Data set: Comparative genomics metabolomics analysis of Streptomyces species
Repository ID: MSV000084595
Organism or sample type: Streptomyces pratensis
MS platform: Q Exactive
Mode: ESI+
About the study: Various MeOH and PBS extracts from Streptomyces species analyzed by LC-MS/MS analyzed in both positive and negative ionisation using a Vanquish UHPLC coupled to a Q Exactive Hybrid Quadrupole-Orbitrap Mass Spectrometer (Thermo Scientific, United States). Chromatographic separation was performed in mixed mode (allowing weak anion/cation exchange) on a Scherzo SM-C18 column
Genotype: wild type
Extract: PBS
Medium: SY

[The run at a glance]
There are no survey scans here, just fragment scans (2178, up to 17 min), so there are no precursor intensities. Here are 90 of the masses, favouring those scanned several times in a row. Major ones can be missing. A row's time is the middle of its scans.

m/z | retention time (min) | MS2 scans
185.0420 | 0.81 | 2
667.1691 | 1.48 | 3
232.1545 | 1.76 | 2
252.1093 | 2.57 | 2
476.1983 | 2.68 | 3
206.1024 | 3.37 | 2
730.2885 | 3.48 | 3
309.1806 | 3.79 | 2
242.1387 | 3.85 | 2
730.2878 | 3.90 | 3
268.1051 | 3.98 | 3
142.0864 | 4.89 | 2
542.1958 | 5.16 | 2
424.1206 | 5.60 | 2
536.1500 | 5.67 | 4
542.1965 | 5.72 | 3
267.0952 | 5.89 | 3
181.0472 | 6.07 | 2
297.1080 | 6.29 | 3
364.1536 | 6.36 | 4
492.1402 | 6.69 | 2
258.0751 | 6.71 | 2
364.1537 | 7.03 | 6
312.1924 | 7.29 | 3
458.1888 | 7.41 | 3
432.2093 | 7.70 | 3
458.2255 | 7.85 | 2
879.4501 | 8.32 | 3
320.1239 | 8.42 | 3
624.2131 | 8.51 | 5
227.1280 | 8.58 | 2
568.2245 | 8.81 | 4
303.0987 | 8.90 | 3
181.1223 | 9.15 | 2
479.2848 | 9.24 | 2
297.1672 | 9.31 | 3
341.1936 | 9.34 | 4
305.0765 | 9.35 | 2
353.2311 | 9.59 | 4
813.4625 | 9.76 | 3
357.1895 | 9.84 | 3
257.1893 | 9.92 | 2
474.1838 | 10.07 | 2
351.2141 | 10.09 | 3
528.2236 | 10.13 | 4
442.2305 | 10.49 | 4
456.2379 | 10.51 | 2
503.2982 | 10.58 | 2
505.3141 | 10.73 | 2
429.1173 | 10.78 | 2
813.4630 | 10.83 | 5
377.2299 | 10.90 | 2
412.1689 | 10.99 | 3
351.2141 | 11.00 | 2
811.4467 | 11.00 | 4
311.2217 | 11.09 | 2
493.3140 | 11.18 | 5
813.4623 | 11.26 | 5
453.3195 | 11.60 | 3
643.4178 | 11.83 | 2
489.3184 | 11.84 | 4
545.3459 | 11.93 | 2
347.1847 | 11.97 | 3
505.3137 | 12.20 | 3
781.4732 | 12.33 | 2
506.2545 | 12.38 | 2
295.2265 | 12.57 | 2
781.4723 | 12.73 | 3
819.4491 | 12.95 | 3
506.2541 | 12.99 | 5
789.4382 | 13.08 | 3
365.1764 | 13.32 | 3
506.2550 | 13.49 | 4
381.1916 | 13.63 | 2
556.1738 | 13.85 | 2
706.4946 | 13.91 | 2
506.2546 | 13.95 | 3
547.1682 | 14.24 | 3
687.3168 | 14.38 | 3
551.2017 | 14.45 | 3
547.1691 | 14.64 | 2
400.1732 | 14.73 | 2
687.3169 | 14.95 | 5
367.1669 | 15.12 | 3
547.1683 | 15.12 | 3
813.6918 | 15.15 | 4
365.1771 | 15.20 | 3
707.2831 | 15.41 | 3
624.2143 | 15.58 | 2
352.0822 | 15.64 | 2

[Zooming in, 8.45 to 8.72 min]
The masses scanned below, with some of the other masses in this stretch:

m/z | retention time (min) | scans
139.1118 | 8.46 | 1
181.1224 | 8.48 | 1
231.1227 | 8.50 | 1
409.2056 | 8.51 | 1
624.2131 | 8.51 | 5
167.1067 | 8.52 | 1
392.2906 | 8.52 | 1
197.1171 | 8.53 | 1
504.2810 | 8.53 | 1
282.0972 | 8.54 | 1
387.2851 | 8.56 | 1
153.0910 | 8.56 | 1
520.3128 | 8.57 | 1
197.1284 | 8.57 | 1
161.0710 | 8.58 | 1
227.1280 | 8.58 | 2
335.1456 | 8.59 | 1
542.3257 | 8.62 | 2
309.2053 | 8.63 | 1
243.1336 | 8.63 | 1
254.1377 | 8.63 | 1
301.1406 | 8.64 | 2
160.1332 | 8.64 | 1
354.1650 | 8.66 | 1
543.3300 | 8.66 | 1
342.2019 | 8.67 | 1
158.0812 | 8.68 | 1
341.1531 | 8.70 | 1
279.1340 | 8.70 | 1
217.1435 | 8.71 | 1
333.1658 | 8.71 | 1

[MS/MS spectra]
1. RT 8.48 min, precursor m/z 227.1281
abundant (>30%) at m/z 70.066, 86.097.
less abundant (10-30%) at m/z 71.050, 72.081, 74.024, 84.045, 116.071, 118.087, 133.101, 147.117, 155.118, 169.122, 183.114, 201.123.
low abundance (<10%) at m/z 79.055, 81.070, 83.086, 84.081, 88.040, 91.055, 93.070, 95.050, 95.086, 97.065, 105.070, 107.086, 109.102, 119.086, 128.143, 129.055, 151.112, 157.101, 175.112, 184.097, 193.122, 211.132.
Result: Low-mass fragments fit 169.122 C10H17O2+, 155.118 C8H15N2O+, 151.112 C10H15O+, 147.117 C11H15+, 133.101 C10H13+, 129.055 C6H9O3+, 119.086 C9H11+, 118.087 C5H12NO2+, 109.102 C8H13+, 107.086 C8H11+, 105.070 C8H9+, 97.065 C6H9O+, 95.086 C7H11+, 95.050 C6H7O+, 93.070 C7H9+, 91.055 C7H7+, 86.097 C5H12N+, 84.081 C5H10N+, 83.086 C6H11+, 81.070 C6H9+, 79.055 C6H7+, 72.081 C4H10N+, 71.050 C4H7O+, 70.066 C4H8N+. No confident formula. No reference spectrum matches.

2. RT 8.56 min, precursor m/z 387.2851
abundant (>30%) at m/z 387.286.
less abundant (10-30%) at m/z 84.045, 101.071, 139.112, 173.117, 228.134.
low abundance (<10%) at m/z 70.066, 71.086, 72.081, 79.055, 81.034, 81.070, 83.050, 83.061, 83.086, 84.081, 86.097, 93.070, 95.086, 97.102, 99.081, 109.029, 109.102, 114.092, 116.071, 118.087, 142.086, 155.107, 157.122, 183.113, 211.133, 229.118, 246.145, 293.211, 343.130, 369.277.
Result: Level 4: C20H38N2O5 | [M+H]+.
Fragment ions:
  m/z 387.286 C20H39N2O5+ (precursor)
  m/z 293.211 C18H29O3+
  m/z 229.118 C10H17N2O4+
  m/z 211.133 C12H19O3+
  m/z 183.113 C9H15N2O2+
  m/z 173.117 C9H17O3+
  m/z 157.122 C9H17O2+
  m/z 155.107 C9H15O2+
  m/z 142.086 C7H12NO2+
  m/z 139.112 C9H15O+
  m/z 118.087 C5H12NO2+
  m/z 116.071 C5H10NO2+
  m/z 114.092 C6H12NO+
  m/z 109.102 C8H13+
  m/z 109.029 C6H5O2+
  m/z 101.071 C4H9N2O+
  m/z 99.081 C6H11O+
  m/z 97.102 C7H13+
  m/z 95.086 C7H11+
  m/z 93.070 C7H9+
  m/z 86.097 C5H12N+
  m/z 84.081 C5H10N+
  m/z 84.045 C4H6NO+
  m/z 83.086 C6H11+
  m/z 83.061 C4H7N2+
  m/z 83.050 C5H7O+
  m/z 81.070 C6H9+
  m/z 81.034 C5H5O+
  m/z 79.055 C6H7+
  m/z 72.081 C4H10N+
  m/z 71.086 C5H11+
  m/z 70.066 C4H8N+

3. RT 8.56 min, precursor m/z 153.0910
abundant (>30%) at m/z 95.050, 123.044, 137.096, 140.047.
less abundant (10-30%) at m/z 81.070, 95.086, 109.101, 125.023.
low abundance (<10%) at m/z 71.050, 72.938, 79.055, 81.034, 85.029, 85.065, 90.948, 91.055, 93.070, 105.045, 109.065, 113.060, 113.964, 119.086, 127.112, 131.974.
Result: The ion is C9H13O2+. (p = 0.98).
Fragment ions:
  m/z 123.044 C7H7O2+
  m/z 113.060 C6H9O2+
  m/z 109.101 C8H13+
  m/z 109.065 C7H9O+
  m/z 95.086 C7H11+
  m/z 95.050 C6H7O+
  m/z 93.070 C7H9+
  m/z 91.055 C7H7+
  m/z 85.029 C4H5O2+
  m/z 81.070 C6H9+
  m/z 81.034 C5H5O+
  m/z 79.055 C6H7+
  m/z 71.050 C4H7O+

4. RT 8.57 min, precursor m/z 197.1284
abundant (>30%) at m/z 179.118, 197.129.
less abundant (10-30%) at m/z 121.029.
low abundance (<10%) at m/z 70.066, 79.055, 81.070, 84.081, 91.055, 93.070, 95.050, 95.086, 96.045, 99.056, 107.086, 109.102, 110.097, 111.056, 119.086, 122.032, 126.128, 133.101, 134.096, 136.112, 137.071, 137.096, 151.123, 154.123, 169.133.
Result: The ion is C10H17N2O2+. May be an in-source fragment. (p = 1.00).
Fragment ions:
  m/z 197.129 C10H17N2O2+ (precursor)
  m/z 179.118 C10H15N2O+
  m/z 154.123 C9H16NO+
  m/z 151.123 C9H15N2+
  m/z 137.096 C9H13O+
  m/z 137.071 C7H9N2O+
  m/z 136.112 C9H14N+
  m/z 134.096 C9H12N+
  m/z 126.128 C8H16N+
  m/z 119.086 C9H11+
  m/z 111.056 C5H7N2O+
  m/z 110.097 C7H12N+
  m/z 109.102 C8H13+
  m/z 99.056 C4H7N2O+
  m/z 96.045 C5H6NO+
  m/z 95.086 C7H11+
  m/z 93.070 C7H9+
  m/z 91.055 C7H7+
  m/z 81.070 C6H9+
  m/z 79.055 C6H7+
  m/z 70.066 C4H8N+

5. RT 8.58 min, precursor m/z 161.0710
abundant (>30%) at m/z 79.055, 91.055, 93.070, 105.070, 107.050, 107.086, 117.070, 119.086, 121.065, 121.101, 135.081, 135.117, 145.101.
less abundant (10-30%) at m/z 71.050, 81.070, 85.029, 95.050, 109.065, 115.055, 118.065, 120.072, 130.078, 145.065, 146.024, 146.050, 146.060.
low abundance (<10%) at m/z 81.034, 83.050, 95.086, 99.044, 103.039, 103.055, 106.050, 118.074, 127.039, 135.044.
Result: Tentative composition C9H9N2O+.

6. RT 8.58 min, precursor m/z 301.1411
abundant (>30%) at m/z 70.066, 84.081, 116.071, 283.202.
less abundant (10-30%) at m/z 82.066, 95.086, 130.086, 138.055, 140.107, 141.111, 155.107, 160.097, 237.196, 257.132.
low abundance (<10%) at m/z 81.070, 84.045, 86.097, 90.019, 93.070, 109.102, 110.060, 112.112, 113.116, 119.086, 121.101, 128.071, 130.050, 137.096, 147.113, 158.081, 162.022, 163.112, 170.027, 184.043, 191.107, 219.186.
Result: Low-mass fragments fit 163.112 C11H15O+, 160.097 C7H14NO3+, 158.081 C7H12NO3+, 155.107 C9H15O2+, 140.107 C8H14NO+, 138.055 C7H8NO2+, 137.096 C9H13O+, 130.086 C6H12NO2+, 130.050 C5H8NO3+, 128.071 C6H10NO2+, 121.101 C9H13+, 119.086 C9H11+, 116.071 C5H10NO2+, 112.112 C7H14N+, 110.060 C6H8NO+, 109.102 C8H13+, 95.086 C7H11+, 93.070 C7H9+, 86.097 C5H12N+, 84.081 C5H10N+, 84.045 C4H6NO+, 82.066 C5H8N+, 70.066 C4H8N+. No confident formula. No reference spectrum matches.

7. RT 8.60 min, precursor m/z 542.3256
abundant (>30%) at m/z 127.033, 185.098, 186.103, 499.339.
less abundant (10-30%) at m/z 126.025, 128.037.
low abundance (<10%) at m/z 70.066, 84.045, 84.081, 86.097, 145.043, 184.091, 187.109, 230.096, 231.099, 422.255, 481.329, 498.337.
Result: Low-mass fragments fit 86.097 C5H12N+, 84.081 C5H10N+. No confident formula. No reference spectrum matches.

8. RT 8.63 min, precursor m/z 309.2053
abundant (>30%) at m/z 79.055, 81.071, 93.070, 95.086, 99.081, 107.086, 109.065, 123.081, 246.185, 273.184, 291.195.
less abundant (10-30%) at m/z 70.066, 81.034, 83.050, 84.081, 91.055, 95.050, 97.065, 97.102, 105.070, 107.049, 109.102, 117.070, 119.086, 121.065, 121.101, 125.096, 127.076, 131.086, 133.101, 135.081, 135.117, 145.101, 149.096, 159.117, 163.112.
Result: Mass differences fit H2O to 291.195, 2 H2O to 273.184. Low-mass fragments fit 163.112 C11H15O+, 159.117 C12H15+, 149.096 C10H13O+, 145.101 C11H13+, 135.117 C10H15+, 135.081 C9H11O+, 133.101 C10H13+, 131.086 C10H11+, 127.076 C7H11O2+, 125.096 C8H13O+, 123.081 C8H11O+, 121.101 C9H13+, 121.065 C8H9O+, 119.086 C9H11+, 117.070 C9H9+, 109.102 C8H13+, 109.065 C7H9O+, 107.086 C8H11+, 107.049 C7H7O+, 105.070 C8H9+, 99.081 C6H11O+, 97.102 C7H13+, 97.065 C6H9O+, 95.086 C7H11+, 95.050 C6H7O+, 93.070 C7H9+, 91.055 C7H7+, 84.081 C5H10N+, 83.050 C5H7O+, 81.071 C6H9+, 81.034 C5H5O+, 79.055 C6H7+, 70.066 C4H8N+. No confident formula. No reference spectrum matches.

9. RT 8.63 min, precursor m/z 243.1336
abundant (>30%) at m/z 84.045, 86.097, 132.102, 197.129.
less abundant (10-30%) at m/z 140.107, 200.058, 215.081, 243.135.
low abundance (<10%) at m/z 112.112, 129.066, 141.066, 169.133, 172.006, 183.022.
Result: Likely formula C11H18N2O4 ([M+H]+, ion C11H19N2O4+). (p = 0.80).
Chance of each structure for C11H18N2O4 [M+H]+:
  4% 3-(5-butan-2-yl-3,6-dioxopiperazin-2-yl)propanoic acid, CCC(C)C1NC(=O)C(CCC(=O)O)NC1=O
  4% PyroglutamylIsoleucine, CCC(C)C(NC(=O)C1CCC(=O)N1)C(=O)O
  4% Pyroglutamylleucine, CC(C)CC(NC(=O)C1CCC(=O)N1)C(=O)O
  88% something else
Fragment ions:
  m/z 243.135 C11H19N2O4+ (precursor)
  m/z 197.129 C10H17N2O2+
  m/z 169.133 C9H17N2O+
  m/z 141.066 C6H9N2O2+
  m/z 140.107 C8H14NO+
  m/z 132.102 C6H14NO2+
  m/z 129.066 C5H9N2O2+
  m/z 112.112 C7H14N+
  m/z 86.097 C5H12N+
  m/z 84.045 C4H6NO+

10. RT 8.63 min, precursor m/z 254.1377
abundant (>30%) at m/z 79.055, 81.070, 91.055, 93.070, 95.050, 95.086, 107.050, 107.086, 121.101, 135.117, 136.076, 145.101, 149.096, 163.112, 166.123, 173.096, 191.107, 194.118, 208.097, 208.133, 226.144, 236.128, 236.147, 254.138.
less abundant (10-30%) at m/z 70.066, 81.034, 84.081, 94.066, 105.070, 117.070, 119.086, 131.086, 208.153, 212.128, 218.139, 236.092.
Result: Mass differences fit H2O to 236.128, CO to 226.144, C2H6O to 208.097, C2H4O2 to 194.118. Low-mass fragments fit 166.123 C10H16NO+, 163.112 C11H15O+, 149.096 C10H13O+, 145.101 C11H13+, 136.076 C8H10NO+, 135.117 C10H15+, 131.086 C10H11+, 121.101 C9H13+, 119.086 C9H11+, 117.070 C9H9+, 107.086 C8H11+, 107.050 C7H7O+, 105.070 C8H9+, 95.086 C7H11+, 95.050 C6H7O+, 94.066 C6H8N+, 93.070 C7H9+, 91.055 C7H7+, 84.081 C5H10N+, 81.070 C6H9+, 81.034 C5H5O+, 79.055 C6H7+, 70.066 C4H8N+. No confident formula. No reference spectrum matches. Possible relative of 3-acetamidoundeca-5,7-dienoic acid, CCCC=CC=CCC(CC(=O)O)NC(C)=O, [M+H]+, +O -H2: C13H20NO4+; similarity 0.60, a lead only.

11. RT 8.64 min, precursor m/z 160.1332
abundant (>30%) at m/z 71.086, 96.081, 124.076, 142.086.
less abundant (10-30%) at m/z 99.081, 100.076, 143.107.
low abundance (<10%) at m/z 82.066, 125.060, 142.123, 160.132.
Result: The ion is C8H18NO2+.

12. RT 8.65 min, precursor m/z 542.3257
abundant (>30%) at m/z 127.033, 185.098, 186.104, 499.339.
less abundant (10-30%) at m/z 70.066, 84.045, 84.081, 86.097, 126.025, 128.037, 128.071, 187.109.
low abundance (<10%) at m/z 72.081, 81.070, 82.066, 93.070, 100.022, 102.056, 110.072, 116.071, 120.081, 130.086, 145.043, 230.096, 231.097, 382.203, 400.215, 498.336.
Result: Low-mass fragments fit 128.071 C6H10NO2+, 120.081 C8H10N+, 116.071 C5H10NO2+, 110.072 C5H8N3+, 86.097 C5H12N+, 84.081 C5H10N+, 84.045 C4H6NO+, 72.081 C4H10N+, 70.066 C4H8N+. No confident formula. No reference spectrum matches.

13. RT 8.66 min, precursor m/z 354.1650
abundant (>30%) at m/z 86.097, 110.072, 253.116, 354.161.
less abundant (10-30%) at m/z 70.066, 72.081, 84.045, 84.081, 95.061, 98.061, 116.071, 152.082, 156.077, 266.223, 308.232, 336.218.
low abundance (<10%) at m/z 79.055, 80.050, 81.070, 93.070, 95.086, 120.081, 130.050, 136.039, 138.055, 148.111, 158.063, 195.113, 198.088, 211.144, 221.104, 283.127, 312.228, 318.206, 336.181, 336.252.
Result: Low-mass fragments fit 156.077 C6H10N3O2+, 152.082 C7H10N3O+, 138.055 C7H8NO2+, 130.050 C5H8NO3+, 120.081 C8H10N+, 116.071 C5H10NO2+, 110.072 C5H8N3+, 98.061 C5H8NO+, 95.086 C7H11+, 95.061 C5H7N2+, 93.070 C7H9+, 86.097 C5H12N+, 84.081 C5H10N+, 84.045 C4H6NO+, 81.070 C6H9+, 80.050 C5H6N+, 79.055 C6H7+, 72.081 C4H10N+, 70.066 C4H8N+. No confident formula. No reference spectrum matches.

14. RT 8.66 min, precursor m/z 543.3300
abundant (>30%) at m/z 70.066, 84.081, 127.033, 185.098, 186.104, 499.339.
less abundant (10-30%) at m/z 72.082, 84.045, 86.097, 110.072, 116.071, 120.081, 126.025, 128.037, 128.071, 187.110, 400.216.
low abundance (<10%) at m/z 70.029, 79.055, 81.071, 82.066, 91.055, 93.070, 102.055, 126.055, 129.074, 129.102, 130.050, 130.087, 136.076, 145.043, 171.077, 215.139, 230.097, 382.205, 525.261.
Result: Low-mass fragments fit 128.071 C6H10NO2+, 120.081 C8H10N+, 116.071 C5H10NO2+, 110.072 C5H8N3+, 102.055 C4H8NO2+, 86.097 C5H12N+, 84.081 C5H10N+, 84.045 C4H6NO+, 82.066 C5H8N+. No confident formula. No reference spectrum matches.

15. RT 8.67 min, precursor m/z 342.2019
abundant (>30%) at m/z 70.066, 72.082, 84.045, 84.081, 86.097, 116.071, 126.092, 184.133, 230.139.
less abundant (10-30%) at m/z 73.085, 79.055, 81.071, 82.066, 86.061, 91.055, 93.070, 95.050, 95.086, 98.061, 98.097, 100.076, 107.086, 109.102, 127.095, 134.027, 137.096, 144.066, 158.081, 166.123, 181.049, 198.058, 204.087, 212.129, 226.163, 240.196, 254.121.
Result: Tentative composition C16H28N3O5+. A better scan would help confirm this. (p = 0.82).
Chance of each structure:
  8% Glu-Ile-Val, CCC(C)C(NC(=O)C(N)CCC(=O)O)C(=O)NC(C(=O)O)C(C)C as [M+H-H2O]+
  6% CCC(C)C(NC(=O)C1CCC(=O)N1)C(=O)NC(C(=O)O)C(C)C as [M+H]+ (in silico)
  86% something else
Fragment ions:
  m/z 240.196 C14H26NO2+
  m/z 230.139 C11H20NO4+
  m/z 212.129 C11H18NO3+
  m/z 204.087 C8H14NO5+
  m/z 184.133 C10H18NO2+
  m/z 181.049 C9H9O4+
  m/z 166.123 C10H16NO+
  m/z 158.081 C7H12NO3+
  m/z 144.066 C6H10NO3+
  m/z 137.096 C9H13O+
  m/z 126.092 C7H12NO+
  m/z 116.071 C5H10NO2+
  m/z 109.102 C8H13+
  m/z 107.086 C8H11+
  m/z 100.076 C5H10NO+
  m/z 98.097 C6H12N+
  m/z 98.061 C5H8NO+
  m/z 95.086 C7H11+
  m/z 95.050 C6H7O+
  m/z 93.070 C7H9+
  m/z 91.055 C7H7+
  m/z 86.097 C5H12N+
  m/z 86.061 C4H8NO+
  m/z 84.081 C5H10N+
  m/z 84.045 C4H6NO+
  m/z 82.066 C5H8N+
  m/z 81.071 C6H9+
  m/z 79.055 C6H7+
  m/z 72.082 C4H10N+
  m/z 70.066 C4H8N+

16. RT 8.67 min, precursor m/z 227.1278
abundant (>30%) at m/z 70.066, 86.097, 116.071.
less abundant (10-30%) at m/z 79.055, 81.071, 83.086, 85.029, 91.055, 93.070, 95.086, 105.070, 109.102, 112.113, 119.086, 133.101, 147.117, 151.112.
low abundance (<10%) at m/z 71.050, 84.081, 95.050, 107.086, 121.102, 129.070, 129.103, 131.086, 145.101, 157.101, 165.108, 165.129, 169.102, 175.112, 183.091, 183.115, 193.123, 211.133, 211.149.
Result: Mass differences fit C5H8O4 to 95.086, C6H10O4 to 81.071. Low-mass fragments fit 151.112 C10H15O+, 147.117 C11H15+, 133.101 C10H13+, 121.102 C9H13+, 119.086 C9H11+, 109.102 C8H13+, 107.086 C8H11+, 105.070 C8H9+, 95.086 C7H11+, 95.050 C6H7O+, 93.070 C7H9+, 91.055 C7H7+, 86.097 C5H12N+, 85.029 C4H5O2+, 84.081 C5H10N+, 83.086 C6H11+, 81.071 C6H9+, 79.055 C6H7+. No confident formula. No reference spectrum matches.

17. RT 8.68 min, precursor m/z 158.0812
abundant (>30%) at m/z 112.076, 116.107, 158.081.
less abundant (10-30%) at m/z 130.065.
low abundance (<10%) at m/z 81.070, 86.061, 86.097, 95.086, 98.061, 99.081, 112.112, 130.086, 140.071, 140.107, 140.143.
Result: Likely formula C7H11NO3 ([M+H]+, ion C7H12NO3+). (p = 0.86).
Chance of each structure:
  7% N-acetylproline, CC(=O)N1CCCC1C(=O)O as [M+H]+
  6% 2-aminoheptanedioic acid, NC(CCCCC(=O)O)C(=O)O as [M+H-H2O]+
  87% something else
Fragment ions:
  m/z 158.081 C7H12NO3+ (precursor)
  m/z 130.086 C6H12NO2+
  m/z 112.076 C6H10NO+
  m/z 99.081 C6H11O+
  m/z 98.061 C5H8NO+
  m/z 86.097 C5H12N+
  m/z 81.070 C6H9+

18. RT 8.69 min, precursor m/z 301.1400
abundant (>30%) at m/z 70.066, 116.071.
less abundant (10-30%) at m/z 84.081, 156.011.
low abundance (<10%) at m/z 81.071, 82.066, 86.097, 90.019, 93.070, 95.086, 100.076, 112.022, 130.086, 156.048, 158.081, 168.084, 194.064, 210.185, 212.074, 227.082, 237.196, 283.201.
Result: Likely formula C13H20N2O6 ([M+H]+, ion C13H21N2O6+). (p = 0.93).
Chance of each structure for C13H20N2O6 [M+H]+:
  7% CCC(C)C(NC(=O)C(=O)O)C(=O)N1CCCC1C(=O)O (in silico)
  4% CC(C)CC(NC(=O)C(=O)O)C(=O)N1CCCC1C(=O)O (in silico)
  89% something else
Fragment ions:
  m/z 158.081 C7H12NO3+
  m/z 116.071 C5H10NO2+
  m/z 100.076 C5H10NO+
  m/z 95.086 C7H11+
  m/z 90.019 C2H4NO3+
  m/z 86.097 C5H12N+
  m/z 84.081 C5H10N+
  m/z 81.071 C6H9+
  m/z 70.066 C4H8N+

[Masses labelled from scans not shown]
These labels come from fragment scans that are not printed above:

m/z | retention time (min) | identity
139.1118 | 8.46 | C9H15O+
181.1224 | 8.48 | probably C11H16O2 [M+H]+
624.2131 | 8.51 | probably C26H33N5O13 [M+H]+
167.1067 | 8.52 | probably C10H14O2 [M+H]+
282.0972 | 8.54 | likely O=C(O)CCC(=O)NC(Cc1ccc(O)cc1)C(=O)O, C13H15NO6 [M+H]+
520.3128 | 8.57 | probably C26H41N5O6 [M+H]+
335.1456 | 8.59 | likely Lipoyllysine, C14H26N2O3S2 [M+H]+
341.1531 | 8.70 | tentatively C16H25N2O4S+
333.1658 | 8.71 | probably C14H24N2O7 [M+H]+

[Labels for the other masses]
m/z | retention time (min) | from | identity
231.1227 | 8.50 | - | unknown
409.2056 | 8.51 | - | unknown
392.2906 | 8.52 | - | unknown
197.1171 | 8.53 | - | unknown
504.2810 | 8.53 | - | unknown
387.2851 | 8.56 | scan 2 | probably C20H38N2O5 [M+H]+
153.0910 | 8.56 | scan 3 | C9H13O2+
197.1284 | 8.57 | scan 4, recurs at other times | C10H17N2O2+ (perhaps background, or a peak's tail)
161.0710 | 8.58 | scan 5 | tentatively C9H9N2O+
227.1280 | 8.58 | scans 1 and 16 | unknown
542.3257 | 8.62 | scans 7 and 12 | unknown
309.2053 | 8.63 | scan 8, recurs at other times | unknown (perhaps background, or a peak's tail)
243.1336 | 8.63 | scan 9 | probably C11H18N2O4 [M+H]+
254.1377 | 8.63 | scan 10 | unknown
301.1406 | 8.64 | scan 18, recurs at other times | probably C13H20N2O6 [M+H]+ (perhaps background, or a peak's tail)
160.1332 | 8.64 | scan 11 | probably C8H18NO2+
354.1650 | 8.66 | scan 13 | unknown
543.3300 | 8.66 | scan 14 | unknown
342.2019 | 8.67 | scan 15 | tentatively C16H28N3O5+
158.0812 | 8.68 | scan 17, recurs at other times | probably C7H11NO3 [M+H]+ (perhaps background, or a peak's tail)
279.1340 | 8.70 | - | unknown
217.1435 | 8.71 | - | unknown